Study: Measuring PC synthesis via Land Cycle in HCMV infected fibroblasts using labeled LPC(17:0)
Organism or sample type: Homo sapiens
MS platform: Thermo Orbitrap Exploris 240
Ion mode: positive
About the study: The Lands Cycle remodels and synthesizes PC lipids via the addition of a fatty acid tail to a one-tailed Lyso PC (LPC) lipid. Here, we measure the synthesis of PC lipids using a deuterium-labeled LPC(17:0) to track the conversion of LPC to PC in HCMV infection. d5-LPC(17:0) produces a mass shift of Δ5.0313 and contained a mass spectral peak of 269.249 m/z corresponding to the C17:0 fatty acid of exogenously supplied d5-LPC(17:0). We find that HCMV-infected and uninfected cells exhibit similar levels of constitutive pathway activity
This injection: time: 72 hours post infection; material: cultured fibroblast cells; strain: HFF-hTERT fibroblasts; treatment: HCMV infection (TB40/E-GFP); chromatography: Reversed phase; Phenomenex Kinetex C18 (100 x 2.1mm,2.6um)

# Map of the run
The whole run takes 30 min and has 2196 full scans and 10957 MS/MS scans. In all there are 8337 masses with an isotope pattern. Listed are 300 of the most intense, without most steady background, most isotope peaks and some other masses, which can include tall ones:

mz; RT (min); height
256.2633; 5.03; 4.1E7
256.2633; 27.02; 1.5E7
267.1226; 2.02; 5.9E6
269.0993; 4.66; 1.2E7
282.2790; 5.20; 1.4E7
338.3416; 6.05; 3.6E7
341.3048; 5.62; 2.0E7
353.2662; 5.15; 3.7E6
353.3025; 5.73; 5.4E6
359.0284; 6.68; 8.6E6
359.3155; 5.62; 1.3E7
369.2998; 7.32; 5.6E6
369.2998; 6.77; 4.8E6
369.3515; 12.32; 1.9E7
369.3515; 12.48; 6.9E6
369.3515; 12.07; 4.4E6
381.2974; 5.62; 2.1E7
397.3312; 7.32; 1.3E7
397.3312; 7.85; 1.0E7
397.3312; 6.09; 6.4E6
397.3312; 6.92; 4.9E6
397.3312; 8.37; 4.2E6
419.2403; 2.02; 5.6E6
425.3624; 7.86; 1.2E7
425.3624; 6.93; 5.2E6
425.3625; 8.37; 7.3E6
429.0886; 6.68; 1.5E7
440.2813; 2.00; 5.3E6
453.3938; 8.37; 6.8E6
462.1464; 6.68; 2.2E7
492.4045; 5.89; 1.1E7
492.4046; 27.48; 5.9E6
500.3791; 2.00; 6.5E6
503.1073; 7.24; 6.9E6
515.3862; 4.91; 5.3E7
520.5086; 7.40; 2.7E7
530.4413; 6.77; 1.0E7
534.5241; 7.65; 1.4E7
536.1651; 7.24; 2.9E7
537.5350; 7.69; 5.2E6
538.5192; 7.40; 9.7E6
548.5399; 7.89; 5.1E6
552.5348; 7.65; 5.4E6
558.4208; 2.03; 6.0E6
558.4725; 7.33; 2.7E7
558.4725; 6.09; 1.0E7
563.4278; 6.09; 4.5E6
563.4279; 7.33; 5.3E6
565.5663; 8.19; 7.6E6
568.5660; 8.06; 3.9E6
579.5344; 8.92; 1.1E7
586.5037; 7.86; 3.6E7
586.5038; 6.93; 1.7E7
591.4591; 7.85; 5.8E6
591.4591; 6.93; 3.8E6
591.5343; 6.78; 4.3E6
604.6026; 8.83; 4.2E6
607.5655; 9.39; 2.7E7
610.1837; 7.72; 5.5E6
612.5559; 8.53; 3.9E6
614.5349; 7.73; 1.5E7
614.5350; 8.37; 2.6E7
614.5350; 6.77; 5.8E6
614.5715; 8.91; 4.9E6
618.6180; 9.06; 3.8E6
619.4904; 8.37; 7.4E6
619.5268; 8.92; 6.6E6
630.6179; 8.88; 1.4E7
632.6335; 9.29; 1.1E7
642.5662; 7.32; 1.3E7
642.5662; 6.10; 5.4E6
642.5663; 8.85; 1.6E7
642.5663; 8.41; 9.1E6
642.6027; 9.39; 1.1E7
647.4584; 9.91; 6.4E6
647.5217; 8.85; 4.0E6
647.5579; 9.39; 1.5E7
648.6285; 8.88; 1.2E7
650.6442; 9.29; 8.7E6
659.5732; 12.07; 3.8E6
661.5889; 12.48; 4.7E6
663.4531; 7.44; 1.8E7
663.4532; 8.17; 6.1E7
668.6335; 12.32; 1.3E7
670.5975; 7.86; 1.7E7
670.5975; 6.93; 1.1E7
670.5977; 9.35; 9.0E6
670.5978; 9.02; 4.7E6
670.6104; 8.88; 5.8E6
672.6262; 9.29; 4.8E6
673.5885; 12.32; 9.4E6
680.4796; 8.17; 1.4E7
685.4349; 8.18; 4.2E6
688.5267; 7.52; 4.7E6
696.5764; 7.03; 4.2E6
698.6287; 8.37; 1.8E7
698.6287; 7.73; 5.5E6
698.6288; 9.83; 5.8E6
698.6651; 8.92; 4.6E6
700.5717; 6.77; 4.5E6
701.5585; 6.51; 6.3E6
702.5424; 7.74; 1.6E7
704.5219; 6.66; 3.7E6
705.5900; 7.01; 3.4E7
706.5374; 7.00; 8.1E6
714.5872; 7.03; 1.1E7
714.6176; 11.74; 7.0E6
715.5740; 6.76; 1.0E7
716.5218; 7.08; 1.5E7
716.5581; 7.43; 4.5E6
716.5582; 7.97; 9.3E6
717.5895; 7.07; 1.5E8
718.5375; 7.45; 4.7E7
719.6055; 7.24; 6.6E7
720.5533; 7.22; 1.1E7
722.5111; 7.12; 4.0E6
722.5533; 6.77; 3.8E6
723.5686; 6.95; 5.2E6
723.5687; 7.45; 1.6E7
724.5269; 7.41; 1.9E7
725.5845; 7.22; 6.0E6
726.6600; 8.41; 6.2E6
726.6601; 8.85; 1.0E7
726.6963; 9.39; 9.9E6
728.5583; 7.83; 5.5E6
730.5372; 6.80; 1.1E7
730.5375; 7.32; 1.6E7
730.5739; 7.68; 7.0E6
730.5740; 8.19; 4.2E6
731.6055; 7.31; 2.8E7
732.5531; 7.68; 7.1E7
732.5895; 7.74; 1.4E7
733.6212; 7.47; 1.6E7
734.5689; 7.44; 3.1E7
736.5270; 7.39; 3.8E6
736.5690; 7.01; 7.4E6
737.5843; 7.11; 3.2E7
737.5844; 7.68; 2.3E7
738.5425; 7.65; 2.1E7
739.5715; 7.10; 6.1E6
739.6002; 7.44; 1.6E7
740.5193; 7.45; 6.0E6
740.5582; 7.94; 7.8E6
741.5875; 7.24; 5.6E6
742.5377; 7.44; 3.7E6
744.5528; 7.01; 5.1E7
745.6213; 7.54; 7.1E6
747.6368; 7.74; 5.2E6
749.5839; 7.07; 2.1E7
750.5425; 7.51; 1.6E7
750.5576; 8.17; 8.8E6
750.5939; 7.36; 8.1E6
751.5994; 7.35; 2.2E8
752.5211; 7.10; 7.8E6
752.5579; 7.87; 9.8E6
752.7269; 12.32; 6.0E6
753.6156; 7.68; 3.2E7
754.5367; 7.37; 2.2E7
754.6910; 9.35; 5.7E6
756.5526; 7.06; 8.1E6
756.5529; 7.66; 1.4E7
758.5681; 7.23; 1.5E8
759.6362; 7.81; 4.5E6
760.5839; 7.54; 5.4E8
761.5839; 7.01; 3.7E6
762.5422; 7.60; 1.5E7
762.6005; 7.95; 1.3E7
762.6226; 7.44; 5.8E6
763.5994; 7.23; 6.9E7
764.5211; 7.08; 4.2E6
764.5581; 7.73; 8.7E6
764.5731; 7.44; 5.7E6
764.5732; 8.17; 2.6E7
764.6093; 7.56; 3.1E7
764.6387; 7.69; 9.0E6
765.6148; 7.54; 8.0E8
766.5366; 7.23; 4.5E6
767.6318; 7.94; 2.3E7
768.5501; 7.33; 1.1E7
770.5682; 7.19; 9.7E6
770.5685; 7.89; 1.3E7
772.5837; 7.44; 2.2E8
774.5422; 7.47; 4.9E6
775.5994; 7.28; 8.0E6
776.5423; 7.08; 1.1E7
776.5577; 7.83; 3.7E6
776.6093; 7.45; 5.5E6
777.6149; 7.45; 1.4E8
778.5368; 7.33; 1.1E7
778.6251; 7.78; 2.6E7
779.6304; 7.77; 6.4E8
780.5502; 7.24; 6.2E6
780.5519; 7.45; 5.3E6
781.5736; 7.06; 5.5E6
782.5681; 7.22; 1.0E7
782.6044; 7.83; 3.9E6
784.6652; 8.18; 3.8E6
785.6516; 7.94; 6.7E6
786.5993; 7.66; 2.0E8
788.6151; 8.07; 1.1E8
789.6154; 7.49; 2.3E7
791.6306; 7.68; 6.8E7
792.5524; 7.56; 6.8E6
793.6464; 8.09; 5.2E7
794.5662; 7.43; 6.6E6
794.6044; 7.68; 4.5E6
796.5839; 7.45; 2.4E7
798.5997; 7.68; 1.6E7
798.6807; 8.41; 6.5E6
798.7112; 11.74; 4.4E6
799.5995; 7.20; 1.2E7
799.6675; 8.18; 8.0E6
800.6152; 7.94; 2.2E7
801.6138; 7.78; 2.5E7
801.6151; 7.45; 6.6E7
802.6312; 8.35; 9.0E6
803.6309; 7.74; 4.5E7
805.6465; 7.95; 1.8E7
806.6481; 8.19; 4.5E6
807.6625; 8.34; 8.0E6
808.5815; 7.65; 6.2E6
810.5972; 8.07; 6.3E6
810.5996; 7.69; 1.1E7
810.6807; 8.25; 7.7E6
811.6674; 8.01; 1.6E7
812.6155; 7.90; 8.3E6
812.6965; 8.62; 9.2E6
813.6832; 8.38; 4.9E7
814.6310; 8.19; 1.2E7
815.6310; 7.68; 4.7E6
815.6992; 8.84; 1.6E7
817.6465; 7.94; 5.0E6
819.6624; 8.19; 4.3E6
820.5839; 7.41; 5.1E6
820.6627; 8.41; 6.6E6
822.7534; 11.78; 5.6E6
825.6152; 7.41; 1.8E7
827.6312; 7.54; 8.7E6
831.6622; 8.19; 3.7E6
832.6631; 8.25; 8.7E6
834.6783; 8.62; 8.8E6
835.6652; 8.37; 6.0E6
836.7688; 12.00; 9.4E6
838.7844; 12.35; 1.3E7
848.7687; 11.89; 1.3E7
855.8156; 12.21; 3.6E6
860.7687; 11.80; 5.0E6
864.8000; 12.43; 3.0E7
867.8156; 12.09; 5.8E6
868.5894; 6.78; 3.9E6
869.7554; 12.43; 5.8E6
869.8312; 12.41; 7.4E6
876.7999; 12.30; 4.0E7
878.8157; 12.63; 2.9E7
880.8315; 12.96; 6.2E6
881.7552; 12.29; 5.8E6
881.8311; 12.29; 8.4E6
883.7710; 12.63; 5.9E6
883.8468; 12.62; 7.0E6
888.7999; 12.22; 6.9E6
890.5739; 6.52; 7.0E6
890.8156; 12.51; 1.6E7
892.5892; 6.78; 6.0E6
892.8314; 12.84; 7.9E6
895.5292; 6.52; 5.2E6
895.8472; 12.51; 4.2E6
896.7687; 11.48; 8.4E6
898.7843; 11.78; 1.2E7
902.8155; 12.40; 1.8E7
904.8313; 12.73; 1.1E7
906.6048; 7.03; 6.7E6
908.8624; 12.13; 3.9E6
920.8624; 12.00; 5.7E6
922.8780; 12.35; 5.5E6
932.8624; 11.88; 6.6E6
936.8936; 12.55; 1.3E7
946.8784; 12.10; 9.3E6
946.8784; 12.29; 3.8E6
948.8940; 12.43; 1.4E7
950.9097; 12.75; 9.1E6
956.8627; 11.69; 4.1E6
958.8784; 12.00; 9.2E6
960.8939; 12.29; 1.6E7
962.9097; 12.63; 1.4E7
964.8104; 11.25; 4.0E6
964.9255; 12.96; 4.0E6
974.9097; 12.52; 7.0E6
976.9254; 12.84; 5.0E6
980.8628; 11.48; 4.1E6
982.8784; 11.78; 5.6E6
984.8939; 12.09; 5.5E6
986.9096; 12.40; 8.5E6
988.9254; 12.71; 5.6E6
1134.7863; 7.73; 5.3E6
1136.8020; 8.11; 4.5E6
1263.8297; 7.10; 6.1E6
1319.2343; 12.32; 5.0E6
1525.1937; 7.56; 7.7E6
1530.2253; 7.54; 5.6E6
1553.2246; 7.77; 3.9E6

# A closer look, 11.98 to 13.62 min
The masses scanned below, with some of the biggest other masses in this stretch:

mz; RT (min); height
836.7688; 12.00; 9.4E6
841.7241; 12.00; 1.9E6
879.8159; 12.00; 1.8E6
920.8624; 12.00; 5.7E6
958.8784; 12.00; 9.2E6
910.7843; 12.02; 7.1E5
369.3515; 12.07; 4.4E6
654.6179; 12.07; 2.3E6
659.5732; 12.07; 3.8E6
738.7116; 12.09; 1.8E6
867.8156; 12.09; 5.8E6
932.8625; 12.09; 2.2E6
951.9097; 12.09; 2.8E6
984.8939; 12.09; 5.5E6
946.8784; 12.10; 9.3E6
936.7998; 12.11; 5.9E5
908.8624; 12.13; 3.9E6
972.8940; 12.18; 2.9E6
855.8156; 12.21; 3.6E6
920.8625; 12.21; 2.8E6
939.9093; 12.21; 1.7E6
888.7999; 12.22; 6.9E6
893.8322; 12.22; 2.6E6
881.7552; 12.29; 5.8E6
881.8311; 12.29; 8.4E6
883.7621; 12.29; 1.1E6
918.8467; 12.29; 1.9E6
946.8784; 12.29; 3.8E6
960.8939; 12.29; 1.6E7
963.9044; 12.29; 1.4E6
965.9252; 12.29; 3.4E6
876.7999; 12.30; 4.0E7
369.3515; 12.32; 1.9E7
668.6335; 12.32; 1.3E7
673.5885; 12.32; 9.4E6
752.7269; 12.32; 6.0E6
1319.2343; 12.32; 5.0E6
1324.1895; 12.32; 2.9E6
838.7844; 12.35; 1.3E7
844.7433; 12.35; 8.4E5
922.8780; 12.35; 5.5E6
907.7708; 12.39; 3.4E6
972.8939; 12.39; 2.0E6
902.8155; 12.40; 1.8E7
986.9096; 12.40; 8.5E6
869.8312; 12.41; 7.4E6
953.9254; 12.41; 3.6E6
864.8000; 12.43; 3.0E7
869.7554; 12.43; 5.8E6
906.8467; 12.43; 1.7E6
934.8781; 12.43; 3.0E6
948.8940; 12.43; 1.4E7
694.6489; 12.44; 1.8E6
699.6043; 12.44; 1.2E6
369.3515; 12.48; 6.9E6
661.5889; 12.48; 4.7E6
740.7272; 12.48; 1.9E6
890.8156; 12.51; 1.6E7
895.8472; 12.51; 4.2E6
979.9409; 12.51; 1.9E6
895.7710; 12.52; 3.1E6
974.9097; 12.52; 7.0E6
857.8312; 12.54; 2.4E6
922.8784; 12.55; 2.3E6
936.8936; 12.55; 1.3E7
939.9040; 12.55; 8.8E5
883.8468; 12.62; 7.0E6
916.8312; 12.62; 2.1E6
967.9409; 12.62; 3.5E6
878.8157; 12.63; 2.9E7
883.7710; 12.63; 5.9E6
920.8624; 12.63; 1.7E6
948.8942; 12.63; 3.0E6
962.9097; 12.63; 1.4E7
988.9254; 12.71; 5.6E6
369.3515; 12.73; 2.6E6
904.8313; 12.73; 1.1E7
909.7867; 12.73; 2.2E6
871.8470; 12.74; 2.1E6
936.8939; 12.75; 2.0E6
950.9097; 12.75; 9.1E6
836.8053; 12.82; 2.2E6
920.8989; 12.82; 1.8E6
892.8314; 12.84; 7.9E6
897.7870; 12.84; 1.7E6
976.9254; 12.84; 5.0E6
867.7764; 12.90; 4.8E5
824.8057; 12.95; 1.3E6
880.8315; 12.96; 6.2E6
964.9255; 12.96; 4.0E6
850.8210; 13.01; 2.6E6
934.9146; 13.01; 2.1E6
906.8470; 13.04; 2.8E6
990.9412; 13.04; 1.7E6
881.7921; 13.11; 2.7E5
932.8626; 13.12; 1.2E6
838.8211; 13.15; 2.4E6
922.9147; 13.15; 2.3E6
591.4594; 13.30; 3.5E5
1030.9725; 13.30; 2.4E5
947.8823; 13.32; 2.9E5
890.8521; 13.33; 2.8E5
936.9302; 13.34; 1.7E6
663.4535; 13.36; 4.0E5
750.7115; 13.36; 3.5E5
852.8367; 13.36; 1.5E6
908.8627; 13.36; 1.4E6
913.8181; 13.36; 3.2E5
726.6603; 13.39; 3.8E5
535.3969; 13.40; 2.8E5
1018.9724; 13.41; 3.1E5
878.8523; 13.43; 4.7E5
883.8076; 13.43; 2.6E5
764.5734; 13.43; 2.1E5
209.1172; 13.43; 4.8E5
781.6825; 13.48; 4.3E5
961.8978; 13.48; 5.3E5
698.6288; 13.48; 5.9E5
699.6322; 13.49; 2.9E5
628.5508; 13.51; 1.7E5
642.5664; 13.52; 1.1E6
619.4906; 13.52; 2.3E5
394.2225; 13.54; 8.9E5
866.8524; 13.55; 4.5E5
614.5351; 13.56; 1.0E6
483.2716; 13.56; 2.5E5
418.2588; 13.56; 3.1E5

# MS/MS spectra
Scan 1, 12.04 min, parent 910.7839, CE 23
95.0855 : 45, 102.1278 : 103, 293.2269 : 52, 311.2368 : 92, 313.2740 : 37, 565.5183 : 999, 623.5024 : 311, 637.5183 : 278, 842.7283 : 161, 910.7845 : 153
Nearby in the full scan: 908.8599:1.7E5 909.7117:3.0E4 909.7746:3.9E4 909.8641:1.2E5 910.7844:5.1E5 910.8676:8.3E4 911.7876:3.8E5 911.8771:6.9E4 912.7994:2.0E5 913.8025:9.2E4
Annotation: The ion is C58H104NO6+. Likely class: Glycerolipids.
Assigned peaks: 95.0855 C7H11+; 293.2269 C22H29+; 311.2368 C22H31O+; 565.5183 C36H69O4+; 623.5024 C41H67O4+; 637.5183 C42H69O4+; 910.7845 precursor

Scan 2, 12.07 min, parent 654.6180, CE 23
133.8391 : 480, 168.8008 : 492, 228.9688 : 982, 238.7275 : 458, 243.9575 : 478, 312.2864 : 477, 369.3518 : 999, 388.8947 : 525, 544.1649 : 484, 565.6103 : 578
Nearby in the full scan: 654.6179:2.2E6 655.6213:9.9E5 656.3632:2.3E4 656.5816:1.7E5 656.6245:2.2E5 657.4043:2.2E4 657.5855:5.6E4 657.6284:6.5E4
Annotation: CE 17:1, C44H76O2, [M+NH4]+; cholesteryl ester by its class-specific fragments. Double-bond position and branching are not determined.
Assigned peaks: 369.3518 C27H45+

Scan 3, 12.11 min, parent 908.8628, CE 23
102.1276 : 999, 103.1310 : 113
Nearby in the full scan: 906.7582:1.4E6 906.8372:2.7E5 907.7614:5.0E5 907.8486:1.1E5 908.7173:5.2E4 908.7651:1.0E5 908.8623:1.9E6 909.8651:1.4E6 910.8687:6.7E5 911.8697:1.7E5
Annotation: The ion is C57H114NO6+.

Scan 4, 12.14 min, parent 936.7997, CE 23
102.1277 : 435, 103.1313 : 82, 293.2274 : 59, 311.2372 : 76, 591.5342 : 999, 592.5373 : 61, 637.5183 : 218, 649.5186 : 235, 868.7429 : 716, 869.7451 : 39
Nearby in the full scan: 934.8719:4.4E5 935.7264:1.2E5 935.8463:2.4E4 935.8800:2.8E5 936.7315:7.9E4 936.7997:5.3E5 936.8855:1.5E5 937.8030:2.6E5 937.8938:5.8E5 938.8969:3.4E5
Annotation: The ion is C60H106NO6+. Likely class: Glycerolipids.
Assigned peaks: 311.2372 C22H31O+; 591.5342 C38H71O4+; 637.5183 C42H69O4+; 649.5186 C43H69O4+

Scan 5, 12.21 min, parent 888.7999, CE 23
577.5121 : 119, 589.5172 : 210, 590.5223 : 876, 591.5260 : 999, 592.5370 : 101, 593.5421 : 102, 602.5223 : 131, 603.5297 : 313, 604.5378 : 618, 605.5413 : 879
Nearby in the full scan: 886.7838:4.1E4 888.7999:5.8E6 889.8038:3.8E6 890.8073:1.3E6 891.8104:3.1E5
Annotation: The ion is C56H106NO6+.

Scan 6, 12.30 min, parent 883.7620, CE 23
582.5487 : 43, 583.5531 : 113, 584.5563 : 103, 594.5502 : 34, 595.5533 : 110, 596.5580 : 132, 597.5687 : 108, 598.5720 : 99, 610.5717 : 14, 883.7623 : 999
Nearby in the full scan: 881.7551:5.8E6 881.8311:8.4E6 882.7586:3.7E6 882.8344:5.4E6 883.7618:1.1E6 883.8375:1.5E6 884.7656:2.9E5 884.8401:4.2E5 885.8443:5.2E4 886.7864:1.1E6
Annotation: Best ion formula, uncertain: C55H102NaO6+. The selected precursor is its M+2 isotope peak. The spectrum may be mixed.

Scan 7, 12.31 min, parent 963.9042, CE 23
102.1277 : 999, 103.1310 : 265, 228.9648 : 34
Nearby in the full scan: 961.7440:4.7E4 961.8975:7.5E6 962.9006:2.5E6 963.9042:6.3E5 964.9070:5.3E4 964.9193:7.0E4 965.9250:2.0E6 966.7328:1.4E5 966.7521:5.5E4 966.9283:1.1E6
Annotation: The ion is C60H119N2O6+. Another ion of the same compound would help confirm this.
Assigned peaks: 102.1277 C6H16N+

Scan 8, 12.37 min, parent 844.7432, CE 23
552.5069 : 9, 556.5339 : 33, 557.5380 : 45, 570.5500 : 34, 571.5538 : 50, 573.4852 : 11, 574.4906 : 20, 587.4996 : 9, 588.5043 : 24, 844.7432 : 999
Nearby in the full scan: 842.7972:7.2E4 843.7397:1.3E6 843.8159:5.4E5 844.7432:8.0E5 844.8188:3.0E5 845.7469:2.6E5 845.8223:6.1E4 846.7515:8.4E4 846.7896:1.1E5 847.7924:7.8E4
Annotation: The ion is C52H100NaO6+. The selected precursor is its M+1 isotope peak.

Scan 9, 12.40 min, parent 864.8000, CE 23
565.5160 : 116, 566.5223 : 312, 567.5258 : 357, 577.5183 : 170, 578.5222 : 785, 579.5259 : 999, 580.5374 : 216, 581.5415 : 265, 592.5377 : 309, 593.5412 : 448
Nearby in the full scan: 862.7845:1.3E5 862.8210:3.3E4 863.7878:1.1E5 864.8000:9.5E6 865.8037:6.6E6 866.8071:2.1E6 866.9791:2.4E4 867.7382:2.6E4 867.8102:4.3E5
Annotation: The ion is C54H106NO6+.

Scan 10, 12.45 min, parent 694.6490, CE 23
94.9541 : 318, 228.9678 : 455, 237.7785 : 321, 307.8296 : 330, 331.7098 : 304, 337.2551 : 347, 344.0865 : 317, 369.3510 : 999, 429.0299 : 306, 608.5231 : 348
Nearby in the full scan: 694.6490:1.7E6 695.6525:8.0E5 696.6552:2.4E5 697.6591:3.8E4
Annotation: Level 3: CE 20:2 | C47H80O2 | [M+NH4]+.
Assigned peaks: 369.3510 C27H45+

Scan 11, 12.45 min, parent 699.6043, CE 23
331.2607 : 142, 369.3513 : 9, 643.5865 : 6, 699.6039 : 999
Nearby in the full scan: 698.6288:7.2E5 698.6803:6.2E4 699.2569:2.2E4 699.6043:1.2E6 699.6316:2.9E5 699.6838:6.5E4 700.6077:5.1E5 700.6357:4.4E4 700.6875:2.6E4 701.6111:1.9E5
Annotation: Elutes with scan 10, and the two masses fit one molecule, C47H80O2, as [M+NH4]+ there and [M+Na]+ here. [M+Na]+ of CE 20:2, C47H80O2.
Assigned peaks: 331.2607 C20H36NaO2+; 369.3513 C27H45+; 699.6039 precursor

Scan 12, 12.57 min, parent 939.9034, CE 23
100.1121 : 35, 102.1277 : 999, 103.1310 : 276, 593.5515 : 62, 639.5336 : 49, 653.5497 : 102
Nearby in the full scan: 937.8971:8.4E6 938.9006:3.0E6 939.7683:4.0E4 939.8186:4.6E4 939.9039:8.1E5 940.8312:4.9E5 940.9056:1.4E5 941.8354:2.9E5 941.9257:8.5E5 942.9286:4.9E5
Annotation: The ion is C58H119N2O6+. Another ion of the same compound would help confirm this.
Assigned peaks: 102.1277 C6H16N+

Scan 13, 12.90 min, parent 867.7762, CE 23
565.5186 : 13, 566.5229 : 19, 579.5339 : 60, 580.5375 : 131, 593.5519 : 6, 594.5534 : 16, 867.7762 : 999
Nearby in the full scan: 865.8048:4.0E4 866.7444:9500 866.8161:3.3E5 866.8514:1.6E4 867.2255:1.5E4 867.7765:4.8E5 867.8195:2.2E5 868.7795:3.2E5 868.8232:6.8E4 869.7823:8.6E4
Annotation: The ion is C55H104NaO5+. Another ion of the same compound would help confirm this.

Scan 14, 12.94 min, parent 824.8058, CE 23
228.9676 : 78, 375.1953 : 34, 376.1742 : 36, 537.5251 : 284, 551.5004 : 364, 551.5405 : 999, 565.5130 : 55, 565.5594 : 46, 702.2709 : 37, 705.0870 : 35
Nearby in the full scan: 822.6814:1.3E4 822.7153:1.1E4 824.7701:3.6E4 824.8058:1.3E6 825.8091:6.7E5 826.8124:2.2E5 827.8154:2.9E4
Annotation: Best ion formula, uncertain: C52H106NO5+.
Assigned peaks: 537.5251 C35H69O3+; 551.5405 C36H71O3+

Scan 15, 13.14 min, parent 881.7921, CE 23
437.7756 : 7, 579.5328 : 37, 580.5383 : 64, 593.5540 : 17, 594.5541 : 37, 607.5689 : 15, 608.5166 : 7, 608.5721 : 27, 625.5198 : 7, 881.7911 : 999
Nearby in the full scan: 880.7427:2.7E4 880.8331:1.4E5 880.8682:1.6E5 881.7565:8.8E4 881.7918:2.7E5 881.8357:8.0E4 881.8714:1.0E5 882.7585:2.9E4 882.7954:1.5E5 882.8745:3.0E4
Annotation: Best ion formula, uncertain: C56H106NaO5+. Another ion of the same compound would help confirm this. The spectrum may be mixed.

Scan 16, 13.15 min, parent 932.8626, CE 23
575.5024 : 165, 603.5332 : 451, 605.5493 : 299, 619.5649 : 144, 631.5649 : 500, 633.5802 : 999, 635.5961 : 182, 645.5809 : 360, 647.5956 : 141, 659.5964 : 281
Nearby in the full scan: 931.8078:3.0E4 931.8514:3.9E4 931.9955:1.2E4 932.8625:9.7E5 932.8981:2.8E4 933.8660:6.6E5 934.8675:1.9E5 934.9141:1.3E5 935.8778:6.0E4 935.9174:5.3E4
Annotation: The ion is C59H114NO6+.
Assigned peaks: 575.5024 C37H67O4+; 603.5332 C39H71O4+; 605.5493 C39H73O4+; 619.5649 C40H75O4+; 631.5649 C41H75O4+; 633.5802 C41H77O4+; 635.5961 C41H79O4+; 645.5809 C42H77O4+; 647.5956 C42H79O4+; 659.5964 C43H79O4+

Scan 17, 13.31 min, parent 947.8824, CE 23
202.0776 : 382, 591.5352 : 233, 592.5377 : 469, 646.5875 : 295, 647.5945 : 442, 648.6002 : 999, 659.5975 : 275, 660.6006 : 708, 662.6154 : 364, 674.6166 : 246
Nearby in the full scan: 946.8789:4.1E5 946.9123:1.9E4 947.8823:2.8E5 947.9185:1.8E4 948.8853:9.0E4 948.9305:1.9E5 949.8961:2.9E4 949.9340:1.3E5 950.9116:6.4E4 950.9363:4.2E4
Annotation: The ion is C60H116NO6+. The selected precursor is its M+1 isotope peak.

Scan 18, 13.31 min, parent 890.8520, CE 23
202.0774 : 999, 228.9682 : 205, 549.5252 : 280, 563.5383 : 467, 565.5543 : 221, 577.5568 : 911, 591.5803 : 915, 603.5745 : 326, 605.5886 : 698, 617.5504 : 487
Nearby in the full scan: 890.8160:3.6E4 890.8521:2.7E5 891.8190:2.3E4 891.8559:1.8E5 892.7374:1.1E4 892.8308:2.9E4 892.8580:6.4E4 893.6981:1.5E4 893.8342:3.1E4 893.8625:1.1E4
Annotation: Best ion formula, uncertain: C57H112NO5+.

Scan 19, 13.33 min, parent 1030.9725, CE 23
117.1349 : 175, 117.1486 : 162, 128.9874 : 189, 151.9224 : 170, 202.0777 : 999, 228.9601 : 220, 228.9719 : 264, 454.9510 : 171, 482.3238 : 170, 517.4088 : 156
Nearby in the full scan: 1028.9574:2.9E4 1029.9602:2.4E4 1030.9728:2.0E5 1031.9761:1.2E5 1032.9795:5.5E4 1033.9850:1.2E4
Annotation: Best ion formula, uncertain: C66H128NO6+. A better scan would help confirm this. Some main peaks are unassigned, so the spectrum may be mixed.

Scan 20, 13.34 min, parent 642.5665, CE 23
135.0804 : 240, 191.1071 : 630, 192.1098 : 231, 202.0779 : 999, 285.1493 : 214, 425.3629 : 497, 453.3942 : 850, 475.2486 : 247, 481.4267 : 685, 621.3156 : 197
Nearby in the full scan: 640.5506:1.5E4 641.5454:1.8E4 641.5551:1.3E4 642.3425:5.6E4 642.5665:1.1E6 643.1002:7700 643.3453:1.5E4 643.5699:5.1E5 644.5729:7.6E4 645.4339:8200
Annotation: The ion is C38H76NO6+.

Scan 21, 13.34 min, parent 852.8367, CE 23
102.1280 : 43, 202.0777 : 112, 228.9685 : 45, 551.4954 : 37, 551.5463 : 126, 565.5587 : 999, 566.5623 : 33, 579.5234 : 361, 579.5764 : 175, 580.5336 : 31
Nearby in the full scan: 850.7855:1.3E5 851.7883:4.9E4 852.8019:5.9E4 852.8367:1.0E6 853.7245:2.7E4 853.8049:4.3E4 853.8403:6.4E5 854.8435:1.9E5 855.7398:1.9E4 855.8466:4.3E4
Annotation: Best ion formula, uncertain: C54H110NO5+.

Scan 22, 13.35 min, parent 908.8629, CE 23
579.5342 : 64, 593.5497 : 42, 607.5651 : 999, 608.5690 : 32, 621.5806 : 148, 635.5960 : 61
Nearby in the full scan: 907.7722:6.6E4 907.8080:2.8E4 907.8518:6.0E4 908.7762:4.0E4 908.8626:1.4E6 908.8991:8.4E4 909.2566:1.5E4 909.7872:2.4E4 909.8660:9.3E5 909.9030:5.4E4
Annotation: Lipid: TG 54:0 (C57H110O6, [M+NH4]+).
Assigned peaks: 579.5342 C37H71O4+; 593.5497 C38H73O4+; 607.5651 C39H75O4+; 621.5806 C40H77O4+; 635.5960 C41H79O4+

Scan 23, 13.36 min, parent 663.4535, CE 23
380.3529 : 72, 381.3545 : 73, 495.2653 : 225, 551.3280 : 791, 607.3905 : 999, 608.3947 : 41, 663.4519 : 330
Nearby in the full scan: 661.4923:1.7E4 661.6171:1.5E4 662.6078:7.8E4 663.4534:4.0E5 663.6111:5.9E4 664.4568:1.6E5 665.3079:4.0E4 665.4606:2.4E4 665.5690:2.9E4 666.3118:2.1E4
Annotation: [M+H]+ of C42H63O4P, probably Tris(2,4-di-tert-butylphenyl)phosphate, CC(C)(C)c1ccc(OP(=O)(Oc2ccc(C(C)(C)C)cc2C(C)(C)C)Oc2ccc(C(C)(C)C)cc2C(C)(C)C)c(C(C)(C)C)c1. Likely class: Organic phosphoric acids and derivatives.
Ranked candidates for C42H63O4P [M+H]+: Tris(2,4-di-tert-butylphenyl)phosphate, CC(C)(C)c1ccc(OP(=O)(Oc2ccc(C(C)(C)C)cc2C(C)(C)C)Oc2ccc(C(C)(C)C)cc2C(C)(C)C)c(C(C)(C)C)c1, p=0.78; none of these, p=0.22
Assigned peaks: 495.2653 C30H40O4P+ (loss of C12H24); 551.3280 C34H48O4P+ (loss of C8H16); 607.3905 C38H56O4P+ (loss of C4H8); 663.4519 precursor

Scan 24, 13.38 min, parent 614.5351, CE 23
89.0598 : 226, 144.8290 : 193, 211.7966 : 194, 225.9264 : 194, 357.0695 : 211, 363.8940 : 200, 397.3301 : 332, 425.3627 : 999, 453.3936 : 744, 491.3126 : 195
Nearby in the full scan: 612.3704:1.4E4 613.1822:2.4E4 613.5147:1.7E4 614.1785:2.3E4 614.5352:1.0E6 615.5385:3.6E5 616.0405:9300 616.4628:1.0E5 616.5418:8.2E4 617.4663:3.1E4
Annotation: C36H72NO6+; most likely C36H68O6 as [M+NH4]+. No structure assigned. Likely class: Glycerolipids. A better scan would help confirm this.
Assigned peaks: 397.3301 C24H45O4+; 425.3627 C26H49O4+ (loss of C10H23NO2); 453.3936 C28H53O4+ (loss of C8H19NO2)

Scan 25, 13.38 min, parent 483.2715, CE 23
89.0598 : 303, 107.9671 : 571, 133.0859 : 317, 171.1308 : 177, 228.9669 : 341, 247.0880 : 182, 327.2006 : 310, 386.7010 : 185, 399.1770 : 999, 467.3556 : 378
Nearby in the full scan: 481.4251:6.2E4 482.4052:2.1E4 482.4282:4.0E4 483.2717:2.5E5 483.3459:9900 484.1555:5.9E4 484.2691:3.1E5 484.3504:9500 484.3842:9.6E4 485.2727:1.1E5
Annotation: No confident match or formula.

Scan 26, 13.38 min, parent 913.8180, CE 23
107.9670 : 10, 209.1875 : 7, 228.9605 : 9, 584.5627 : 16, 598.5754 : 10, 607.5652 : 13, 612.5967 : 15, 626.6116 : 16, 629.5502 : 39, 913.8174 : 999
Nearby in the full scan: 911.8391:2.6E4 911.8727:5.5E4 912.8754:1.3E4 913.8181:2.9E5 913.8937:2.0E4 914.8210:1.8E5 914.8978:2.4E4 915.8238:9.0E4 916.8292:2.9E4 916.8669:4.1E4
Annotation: Elutes with scan 22, and the two masses fit one molecule, C57H110O6, as [M+NH4]+ there and [M+Na]+ here. The ion is then C57H110NaO6+.

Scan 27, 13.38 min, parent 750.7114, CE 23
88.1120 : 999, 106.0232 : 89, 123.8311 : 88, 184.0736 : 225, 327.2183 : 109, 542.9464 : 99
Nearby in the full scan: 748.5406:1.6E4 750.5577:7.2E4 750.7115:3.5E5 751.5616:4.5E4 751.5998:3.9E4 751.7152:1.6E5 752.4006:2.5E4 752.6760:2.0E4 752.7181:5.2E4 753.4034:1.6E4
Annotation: Best ion formula, uncertain: C51H92NO2+. Likely class: Steroids and steroid derivatives. A better scan would help confirm this.

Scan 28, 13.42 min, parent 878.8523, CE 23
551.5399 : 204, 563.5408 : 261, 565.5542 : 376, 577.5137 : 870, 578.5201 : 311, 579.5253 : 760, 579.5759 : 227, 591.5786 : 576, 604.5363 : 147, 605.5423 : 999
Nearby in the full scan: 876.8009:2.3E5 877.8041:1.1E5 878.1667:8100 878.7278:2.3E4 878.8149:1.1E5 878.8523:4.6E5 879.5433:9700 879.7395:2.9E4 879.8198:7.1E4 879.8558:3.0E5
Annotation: The ion is C56H112NO5+.

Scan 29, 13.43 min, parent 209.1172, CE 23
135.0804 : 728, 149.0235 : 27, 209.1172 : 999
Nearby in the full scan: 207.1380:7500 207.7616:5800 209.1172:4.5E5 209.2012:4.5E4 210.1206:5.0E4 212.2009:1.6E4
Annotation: C12H17O3+; most likely C12H16O3 as [M+H]+. No structure assigned.
Assigned peaks: 135.0804 C9H11O+ (loss of C3H6O2); 209.1172 precursor

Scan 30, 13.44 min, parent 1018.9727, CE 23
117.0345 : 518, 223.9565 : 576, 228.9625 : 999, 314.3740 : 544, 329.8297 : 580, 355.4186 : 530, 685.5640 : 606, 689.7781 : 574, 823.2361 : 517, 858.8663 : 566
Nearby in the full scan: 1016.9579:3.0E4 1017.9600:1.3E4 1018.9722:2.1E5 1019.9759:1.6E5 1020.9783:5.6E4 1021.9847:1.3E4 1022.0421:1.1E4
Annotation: Best ion formula, uncertain: C65H128NO6+. Some main peaks are unassigned, so the spectrum may be mixed.

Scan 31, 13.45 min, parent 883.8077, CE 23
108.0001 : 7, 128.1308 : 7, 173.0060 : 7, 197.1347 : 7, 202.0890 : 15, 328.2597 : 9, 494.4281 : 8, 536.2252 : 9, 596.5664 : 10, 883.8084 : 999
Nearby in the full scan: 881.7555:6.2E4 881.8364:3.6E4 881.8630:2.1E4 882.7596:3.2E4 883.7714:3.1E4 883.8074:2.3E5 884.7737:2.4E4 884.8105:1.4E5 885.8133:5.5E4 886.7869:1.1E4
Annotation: The ion is C56H108NaO5+. Another ion of the same compound would help confirm this.

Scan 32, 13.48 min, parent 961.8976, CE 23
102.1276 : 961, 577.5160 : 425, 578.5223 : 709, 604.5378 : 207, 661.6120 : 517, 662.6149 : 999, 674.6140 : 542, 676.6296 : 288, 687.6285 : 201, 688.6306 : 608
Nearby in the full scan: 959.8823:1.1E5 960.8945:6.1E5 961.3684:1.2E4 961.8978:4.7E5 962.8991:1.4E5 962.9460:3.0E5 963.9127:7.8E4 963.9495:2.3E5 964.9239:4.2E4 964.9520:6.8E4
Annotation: The ion is C61H118NO6+. The selected precursor is its M+1 isotope peak.

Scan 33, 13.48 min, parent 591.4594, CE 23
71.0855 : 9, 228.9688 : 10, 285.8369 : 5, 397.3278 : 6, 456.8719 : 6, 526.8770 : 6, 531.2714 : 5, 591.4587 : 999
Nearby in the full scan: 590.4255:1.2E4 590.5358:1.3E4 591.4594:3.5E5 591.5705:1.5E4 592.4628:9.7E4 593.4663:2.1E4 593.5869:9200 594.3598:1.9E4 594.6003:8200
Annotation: Best ion formula, uncertain: C34H64NaO6+. A better scan would help confirm this.

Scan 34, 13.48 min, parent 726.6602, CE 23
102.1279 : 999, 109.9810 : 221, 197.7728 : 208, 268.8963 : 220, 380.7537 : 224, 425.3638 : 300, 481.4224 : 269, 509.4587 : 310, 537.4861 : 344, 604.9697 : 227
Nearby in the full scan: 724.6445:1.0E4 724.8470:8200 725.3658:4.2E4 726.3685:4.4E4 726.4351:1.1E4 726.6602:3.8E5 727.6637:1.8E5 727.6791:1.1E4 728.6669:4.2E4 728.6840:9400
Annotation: Best ion formula, uncertain: C44H88NO6+.

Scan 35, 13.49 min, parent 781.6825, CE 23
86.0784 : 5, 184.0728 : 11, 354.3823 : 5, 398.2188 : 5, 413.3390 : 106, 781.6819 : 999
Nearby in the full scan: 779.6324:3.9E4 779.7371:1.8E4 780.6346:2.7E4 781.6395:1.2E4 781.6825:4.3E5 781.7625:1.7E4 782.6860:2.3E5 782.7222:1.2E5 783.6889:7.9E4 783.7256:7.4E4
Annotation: A weak lead: CE 26:3, C53H90O2, [M+Na]+. Another ion of the same compound would help confirm this.
Assigned peaks: 413.3390 C26H46NaO2+; 781.6819 precursor

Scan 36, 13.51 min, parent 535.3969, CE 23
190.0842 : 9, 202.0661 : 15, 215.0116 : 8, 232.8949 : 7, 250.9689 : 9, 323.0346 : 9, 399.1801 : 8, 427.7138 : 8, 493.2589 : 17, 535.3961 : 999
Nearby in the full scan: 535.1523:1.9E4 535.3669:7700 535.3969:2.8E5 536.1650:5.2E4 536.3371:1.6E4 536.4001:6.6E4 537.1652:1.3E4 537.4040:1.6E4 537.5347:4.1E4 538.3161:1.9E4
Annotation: Best ion formula, uncertain: C30H56NaO6+. Another ion of the same compound would help confirm this.

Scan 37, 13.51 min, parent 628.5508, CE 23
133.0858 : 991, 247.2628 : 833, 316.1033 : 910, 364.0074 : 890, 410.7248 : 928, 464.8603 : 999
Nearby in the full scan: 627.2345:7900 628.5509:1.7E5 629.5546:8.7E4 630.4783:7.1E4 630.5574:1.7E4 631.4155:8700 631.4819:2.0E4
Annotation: Best ion formula, uncertain: C37H74NO6+. A better scan would help confirm this. Some main peaks are unassigned, so the spectrum may be mixed.

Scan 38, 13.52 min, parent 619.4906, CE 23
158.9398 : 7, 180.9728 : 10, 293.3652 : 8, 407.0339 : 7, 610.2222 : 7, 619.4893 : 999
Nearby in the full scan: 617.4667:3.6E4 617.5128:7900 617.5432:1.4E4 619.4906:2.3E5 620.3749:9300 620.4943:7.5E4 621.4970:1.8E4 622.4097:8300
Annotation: The ion is C36H68NaO6+. Another ion of the same compound would help confirm this.

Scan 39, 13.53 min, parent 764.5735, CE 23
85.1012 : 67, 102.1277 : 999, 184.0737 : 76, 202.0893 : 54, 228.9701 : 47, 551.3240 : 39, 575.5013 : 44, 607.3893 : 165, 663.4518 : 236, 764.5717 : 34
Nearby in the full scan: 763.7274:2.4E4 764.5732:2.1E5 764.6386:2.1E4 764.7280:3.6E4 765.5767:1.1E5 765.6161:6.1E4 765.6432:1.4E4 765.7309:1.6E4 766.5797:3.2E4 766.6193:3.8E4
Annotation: No annotation.

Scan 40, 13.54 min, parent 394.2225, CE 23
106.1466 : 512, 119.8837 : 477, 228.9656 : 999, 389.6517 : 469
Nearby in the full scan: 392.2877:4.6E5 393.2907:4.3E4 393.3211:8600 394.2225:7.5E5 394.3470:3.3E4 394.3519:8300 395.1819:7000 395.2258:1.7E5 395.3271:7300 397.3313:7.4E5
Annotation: Best ion formula, uncertain: C21H32NO6+. A better scan would help confirm this.

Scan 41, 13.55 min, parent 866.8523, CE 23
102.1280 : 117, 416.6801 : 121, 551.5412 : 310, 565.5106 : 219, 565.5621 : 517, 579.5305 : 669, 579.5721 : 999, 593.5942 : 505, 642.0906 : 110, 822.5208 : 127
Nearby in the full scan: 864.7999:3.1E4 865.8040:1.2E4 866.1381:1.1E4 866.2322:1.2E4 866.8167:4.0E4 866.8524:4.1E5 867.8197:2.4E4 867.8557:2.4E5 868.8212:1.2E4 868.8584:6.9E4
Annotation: C55H112NO5+; most likely C55H108O5 as [M+NH4]+. No structure assigned.

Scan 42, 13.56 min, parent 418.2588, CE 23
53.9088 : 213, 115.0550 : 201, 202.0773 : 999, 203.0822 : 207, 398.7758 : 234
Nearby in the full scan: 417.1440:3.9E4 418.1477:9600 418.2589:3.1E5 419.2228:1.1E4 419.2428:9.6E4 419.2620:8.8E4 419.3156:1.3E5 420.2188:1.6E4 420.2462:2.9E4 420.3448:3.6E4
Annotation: Best ion formula, uncertain: C24H36NO5+. Another ion of the same compound would help confirm this.
Assigned peaks: 115.0550 C9H7+; 202.0773 C16H10+•

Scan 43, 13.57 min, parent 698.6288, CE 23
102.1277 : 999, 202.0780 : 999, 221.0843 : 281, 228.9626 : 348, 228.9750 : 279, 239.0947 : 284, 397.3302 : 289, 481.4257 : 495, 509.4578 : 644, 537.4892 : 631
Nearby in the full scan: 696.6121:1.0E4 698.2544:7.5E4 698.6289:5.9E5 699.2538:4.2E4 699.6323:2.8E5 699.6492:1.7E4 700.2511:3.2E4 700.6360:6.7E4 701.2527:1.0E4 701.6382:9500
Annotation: The ion is C42H84NO6+.

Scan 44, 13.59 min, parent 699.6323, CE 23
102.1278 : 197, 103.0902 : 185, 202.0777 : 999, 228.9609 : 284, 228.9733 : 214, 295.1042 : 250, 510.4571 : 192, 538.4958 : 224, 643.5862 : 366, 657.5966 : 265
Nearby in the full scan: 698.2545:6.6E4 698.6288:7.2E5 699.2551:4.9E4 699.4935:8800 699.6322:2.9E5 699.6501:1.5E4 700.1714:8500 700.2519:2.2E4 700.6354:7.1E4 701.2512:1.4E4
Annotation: The ion is C42H84NO6+. The selected precursor is its M+1 isotope peak.

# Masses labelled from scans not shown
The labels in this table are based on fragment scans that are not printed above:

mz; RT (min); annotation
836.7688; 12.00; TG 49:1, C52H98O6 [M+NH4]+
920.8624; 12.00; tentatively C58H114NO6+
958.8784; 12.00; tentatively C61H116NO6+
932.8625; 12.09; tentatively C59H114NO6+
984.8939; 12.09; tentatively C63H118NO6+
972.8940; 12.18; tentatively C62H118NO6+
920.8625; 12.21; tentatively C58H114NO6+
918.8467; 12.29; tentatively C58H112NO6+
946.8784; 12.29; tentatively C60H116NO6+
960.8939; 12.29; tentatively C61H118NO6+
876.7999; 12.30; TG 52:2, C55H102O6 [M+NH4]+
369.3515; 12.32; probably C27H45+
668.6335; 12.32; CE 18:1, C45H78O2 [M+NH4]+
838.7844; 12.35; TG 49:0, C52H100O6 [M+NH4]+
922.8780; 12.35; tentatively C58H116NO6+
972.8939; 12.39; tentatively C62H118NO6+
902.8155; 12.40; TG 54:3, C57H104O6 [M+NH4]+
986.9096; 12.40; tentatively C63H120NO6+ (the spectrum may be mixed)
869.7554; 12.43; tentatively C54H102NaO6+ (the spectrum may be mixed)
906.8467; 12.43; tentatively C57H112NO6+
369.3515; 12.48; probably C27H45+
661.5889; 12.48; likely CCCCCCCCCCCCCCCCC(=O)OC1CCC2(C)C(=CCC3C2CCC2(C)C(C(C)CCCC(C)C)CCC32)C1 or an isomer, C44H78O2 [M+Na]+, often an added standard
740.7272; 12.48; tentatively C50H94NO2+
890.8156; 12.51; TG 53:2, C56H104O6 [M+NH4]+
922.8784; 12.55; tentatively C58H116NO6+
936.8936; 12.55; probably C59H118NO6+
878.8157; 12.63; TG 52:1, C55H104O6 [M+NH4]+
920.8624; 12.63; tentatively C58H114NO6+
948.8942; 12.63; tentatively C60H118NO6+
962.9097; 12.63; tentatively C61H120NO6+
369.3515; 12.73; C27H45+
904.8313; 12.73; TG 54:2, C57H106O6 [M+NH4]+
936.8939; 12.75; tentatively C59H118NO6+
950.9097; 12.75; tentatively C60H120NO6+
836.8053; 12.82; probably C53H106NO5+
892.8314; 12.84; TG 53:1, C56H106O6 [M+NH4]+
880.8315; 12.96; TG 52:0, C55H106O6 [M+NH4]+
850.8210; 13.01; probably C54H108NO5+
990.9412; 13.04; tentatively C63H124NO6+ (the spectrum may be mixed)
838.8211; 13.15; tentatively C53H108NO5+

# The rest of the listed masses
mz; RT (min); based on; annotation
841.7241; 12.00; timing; probably [M+Na]+ of the molecule that gives 836.7688 (TG 49:1)
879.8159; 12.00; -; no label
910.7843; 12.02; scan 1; C58H104NO6+
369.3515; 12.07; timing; probably an in-source fragment of the molecule that gives 654.6179 (CE 17:1)
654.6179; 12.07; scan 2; CE 17:1, C44H76O2 [M+NH4]+
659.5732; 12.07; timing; probably [M+Na]+ of the molecule that gives 654.6179 (CE 17:1)
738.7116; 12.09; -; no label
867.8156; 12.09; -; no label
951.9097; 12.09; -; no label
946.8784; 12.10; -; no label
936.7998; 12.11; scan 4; C60H106NO6+
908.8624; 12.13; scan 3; C57H114NO6+
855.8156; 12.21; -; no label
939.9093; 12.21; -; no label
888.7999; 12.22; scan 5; probably C56H106NO6+
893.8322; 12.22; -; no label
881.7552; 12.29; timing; probably [M+Na]+ of the molecule that gives 876.7999 (TG 52:2)
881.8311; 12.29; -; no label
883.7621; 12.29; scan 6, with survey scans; probably an isotope peak of 881.7552
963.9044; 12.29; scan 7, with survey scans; probably an isotope peak of 960.8939, and not the ion that its scan alone suggests
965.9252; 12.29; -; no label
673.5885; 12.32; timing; probably [M+Na]+ of the molecule that gives 668.6335 (CE 18:1)
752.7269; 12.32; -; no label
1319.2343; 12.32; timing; probably [2M+NH4]+ of the molecule that gives 668.6335 (CE 18:1)
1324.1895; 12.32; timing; probably [2M+Na]+ of the molecule that gives 668.6335 (CE 18:1)
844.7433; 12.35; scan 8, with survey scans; probably an isotope peak of 843.7397
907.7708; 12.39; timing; probably [M+Na]+ of the molecule that gives 902.8155 (TG 54:3)
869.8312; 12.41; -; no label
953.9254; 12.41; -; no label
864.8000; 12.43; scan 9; probably C54H106NO6+
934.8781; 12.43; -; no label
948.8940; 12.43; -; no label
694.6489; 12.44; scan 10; CE 20:2, C47H80O2 [M+NH4]+
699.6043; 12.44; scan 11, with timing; probably [M+Na]+ of the molecule that gives 694.6489 (CE 20:2)
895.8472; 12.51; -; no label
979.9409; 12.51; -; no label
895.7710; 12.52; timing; probably [M+Na]+ of the molecule that gives 890.8156 (TG 53:2)
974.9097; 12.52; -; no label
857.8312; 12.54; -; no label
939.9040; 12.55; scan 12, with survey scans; probably an isotope peak of 936.8936, and not the ion that its scan alone suggests
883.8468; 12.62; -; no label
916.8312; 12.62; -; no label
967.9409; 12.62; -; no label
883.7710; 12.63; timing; probably [M+Na]+ of the molecule that gives 878.8157 (TG 52:1)
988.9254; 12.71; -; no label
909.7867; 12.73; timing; probably [M+Na]+ of the molecule that gives 904.8313 (TG 54:2)
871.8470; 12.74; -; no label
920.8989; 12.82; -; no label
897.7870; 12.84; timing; probably [M+Na]+ of the molecule that gives 892.8314 (TG 53:1)
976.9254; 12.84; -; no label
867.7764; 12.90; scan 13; probably C55H104NaO5+
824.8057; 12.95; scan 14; tentatively C52H106NO5+
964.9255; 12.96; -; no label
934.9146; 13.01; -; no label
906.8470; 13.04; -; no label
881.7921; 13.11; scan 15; tentatively C56H106NaO5+ (the spectrum may be mixed)
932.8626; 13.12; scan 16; C59H114NO6+
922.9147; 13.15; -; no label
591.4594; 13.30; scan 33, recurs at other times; tentatively C34H64NaO6+ (perhaps background, or a peak's tail)
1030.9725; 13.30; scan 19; tentatively C66H128NO6+ (the spectrum may be mixed)
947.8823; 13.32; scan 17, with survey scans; probably an isotope peak of 946.8787
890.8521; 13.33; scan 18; tentatively C57H112NO5+
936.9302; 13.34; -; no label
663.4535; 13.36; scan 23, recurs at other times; likely Tris(2,4-di-tert-butylphenyl)phosphate, C42H63O4P [M+H]+, usually a lab contaminant (perhaps background, or a peak's tail)
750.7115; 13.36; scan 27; tentatively C51H92NO2+
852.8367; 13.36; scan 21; tentatively C54H110NO5+
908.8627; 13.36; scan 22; TG 54:0, C57H110O6 [M+NH4]+
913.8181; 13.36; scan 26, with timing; probably [M+Na]+ of the molecule that gives 908.8627 (TG 54:0)
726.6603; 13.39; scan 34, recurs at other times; tentatively C44H88NO6+ (perhaps background, or a peak's tail)
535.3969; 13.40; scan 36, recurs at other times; tentatively C30H56NaO6+ (perhaps background, or a peak's tail)
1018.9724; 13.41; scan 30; tentatively C65H128NO6+ (the spectrum may be mixed)
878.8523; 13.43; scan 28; probably C56H112NO5+
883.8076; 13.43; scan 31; probably C56H108NaO5+
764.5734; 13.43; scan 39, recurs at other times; no label (perhaps background, or a peak's tail)
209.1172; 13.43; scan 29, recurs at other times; probably C12H16O3 [M+H]+ (perhaps background, or a peak's tail)
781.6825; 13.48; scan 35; tentatively CE 26:3, C53H90O2 [M+Na]+
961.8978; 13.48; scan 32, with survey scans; probably an isotope peak of 960.8944
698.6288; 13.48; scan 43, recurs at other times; probably C42H84NO6+ (perhaps background, or a peak's tail)
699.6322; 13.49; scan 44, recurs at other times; perhaps an isotope peak of C42H84NO6+ (perhaps background, or a peak's tail)
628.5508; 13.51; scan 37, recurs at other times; tentatively C37H74NO6+ (the spectrum may be mixed) (perhaps background, or a peak's tail)
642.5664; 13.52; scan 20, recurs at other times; probably C38H76NO6+ (perhaps background, or a peak's tail)
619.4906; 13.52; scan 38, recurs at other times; probably C36H68NaO6+ (perhaps background, or a peak's tail)
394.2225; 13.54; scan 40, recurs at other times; tentatively C21H32NO6+ (perhaps background, or a peak's tail)
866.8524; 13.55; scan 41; probably C55H108O5 [M+NH4]+
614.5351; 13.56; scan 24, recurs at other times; probably C36H68O6 [M+NH4]+ (perhaps background, or a peak's tail)
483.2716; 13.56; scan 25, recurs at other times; no label (perhaps background, or a peak's tail)
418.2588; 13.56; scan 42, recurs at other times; tentatively C24H36NO5+ (perhaps background, or a peak's tail)

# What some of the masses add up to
- At 12.00 min, 2 masses probably come from one molecule, TG 49:1 (C52H98O6): 836.7688 [M+NH4]+ and 841.7241 [M+Na]+.
- At 12.07 min, 3 masses probably come from one molecule, CE 17:1 (C44H76O2): 654.6179 [M+NH4]+, 659.5732 [M+Na]+ and 369.3515 fragment.
- At 12.30 min, 2 masses probably come from one molecule, TG 52:2 (C55H102O6): 876.7999 [M+NH4]+ and 881.7552 [M+Na]+.
- At 12.32 min, 4 masses probably come from one molecule, CE 18:1 (C45H78O2): 668.6335 [M+NH4]+, 673.5885 [M+Na]+, 1324.1895 [2M+Na]+ and 1319.2343 [2M+NH4]+.
- At 12.40 min, 2 masses probably come from one molecule, TG 54:3 (C57H104O6): 902.8155 [M+NH4]+ and 907.7708 [M+Na]+.
- At 12.44 min, 2 masses probably come from one molecule, CE 20:2 (C47H80O2): 694.6489 [M+NH4]+ and 699.6043 [M+Na]+.
- At 12.51 min, 2 masses probably come from one molecule, TG 53:2 (C56H104O6): 890.8156 [M+NH4]+ and 895.7710 [M+Na]+.
- At 12.63 min, 2 masses probably come from one molecule, TG 52:1 (C55H104O6): 878.8157 [M+NH4]+ and 883.7710 [M+Na]+.
- At 12.73 min, 2 masses probably come from one molecule, TG 54:2 (C57H106O6): 904.8313 [M+NH4]+ and 909.7867 [M+Na]+.
- At 12.84 min, 2 masses probably come from one molecule, TG 53:1 (C56H106O6): 892.8314 [M+NH4]+ and 897.7870 [M+Na]+.
- At 13.36 min, 2 masses probably come from one molecule, TG 54:0 (C57H110O6): 908.8627 [M+NH4]+ and 913.8181 [M+Na]+.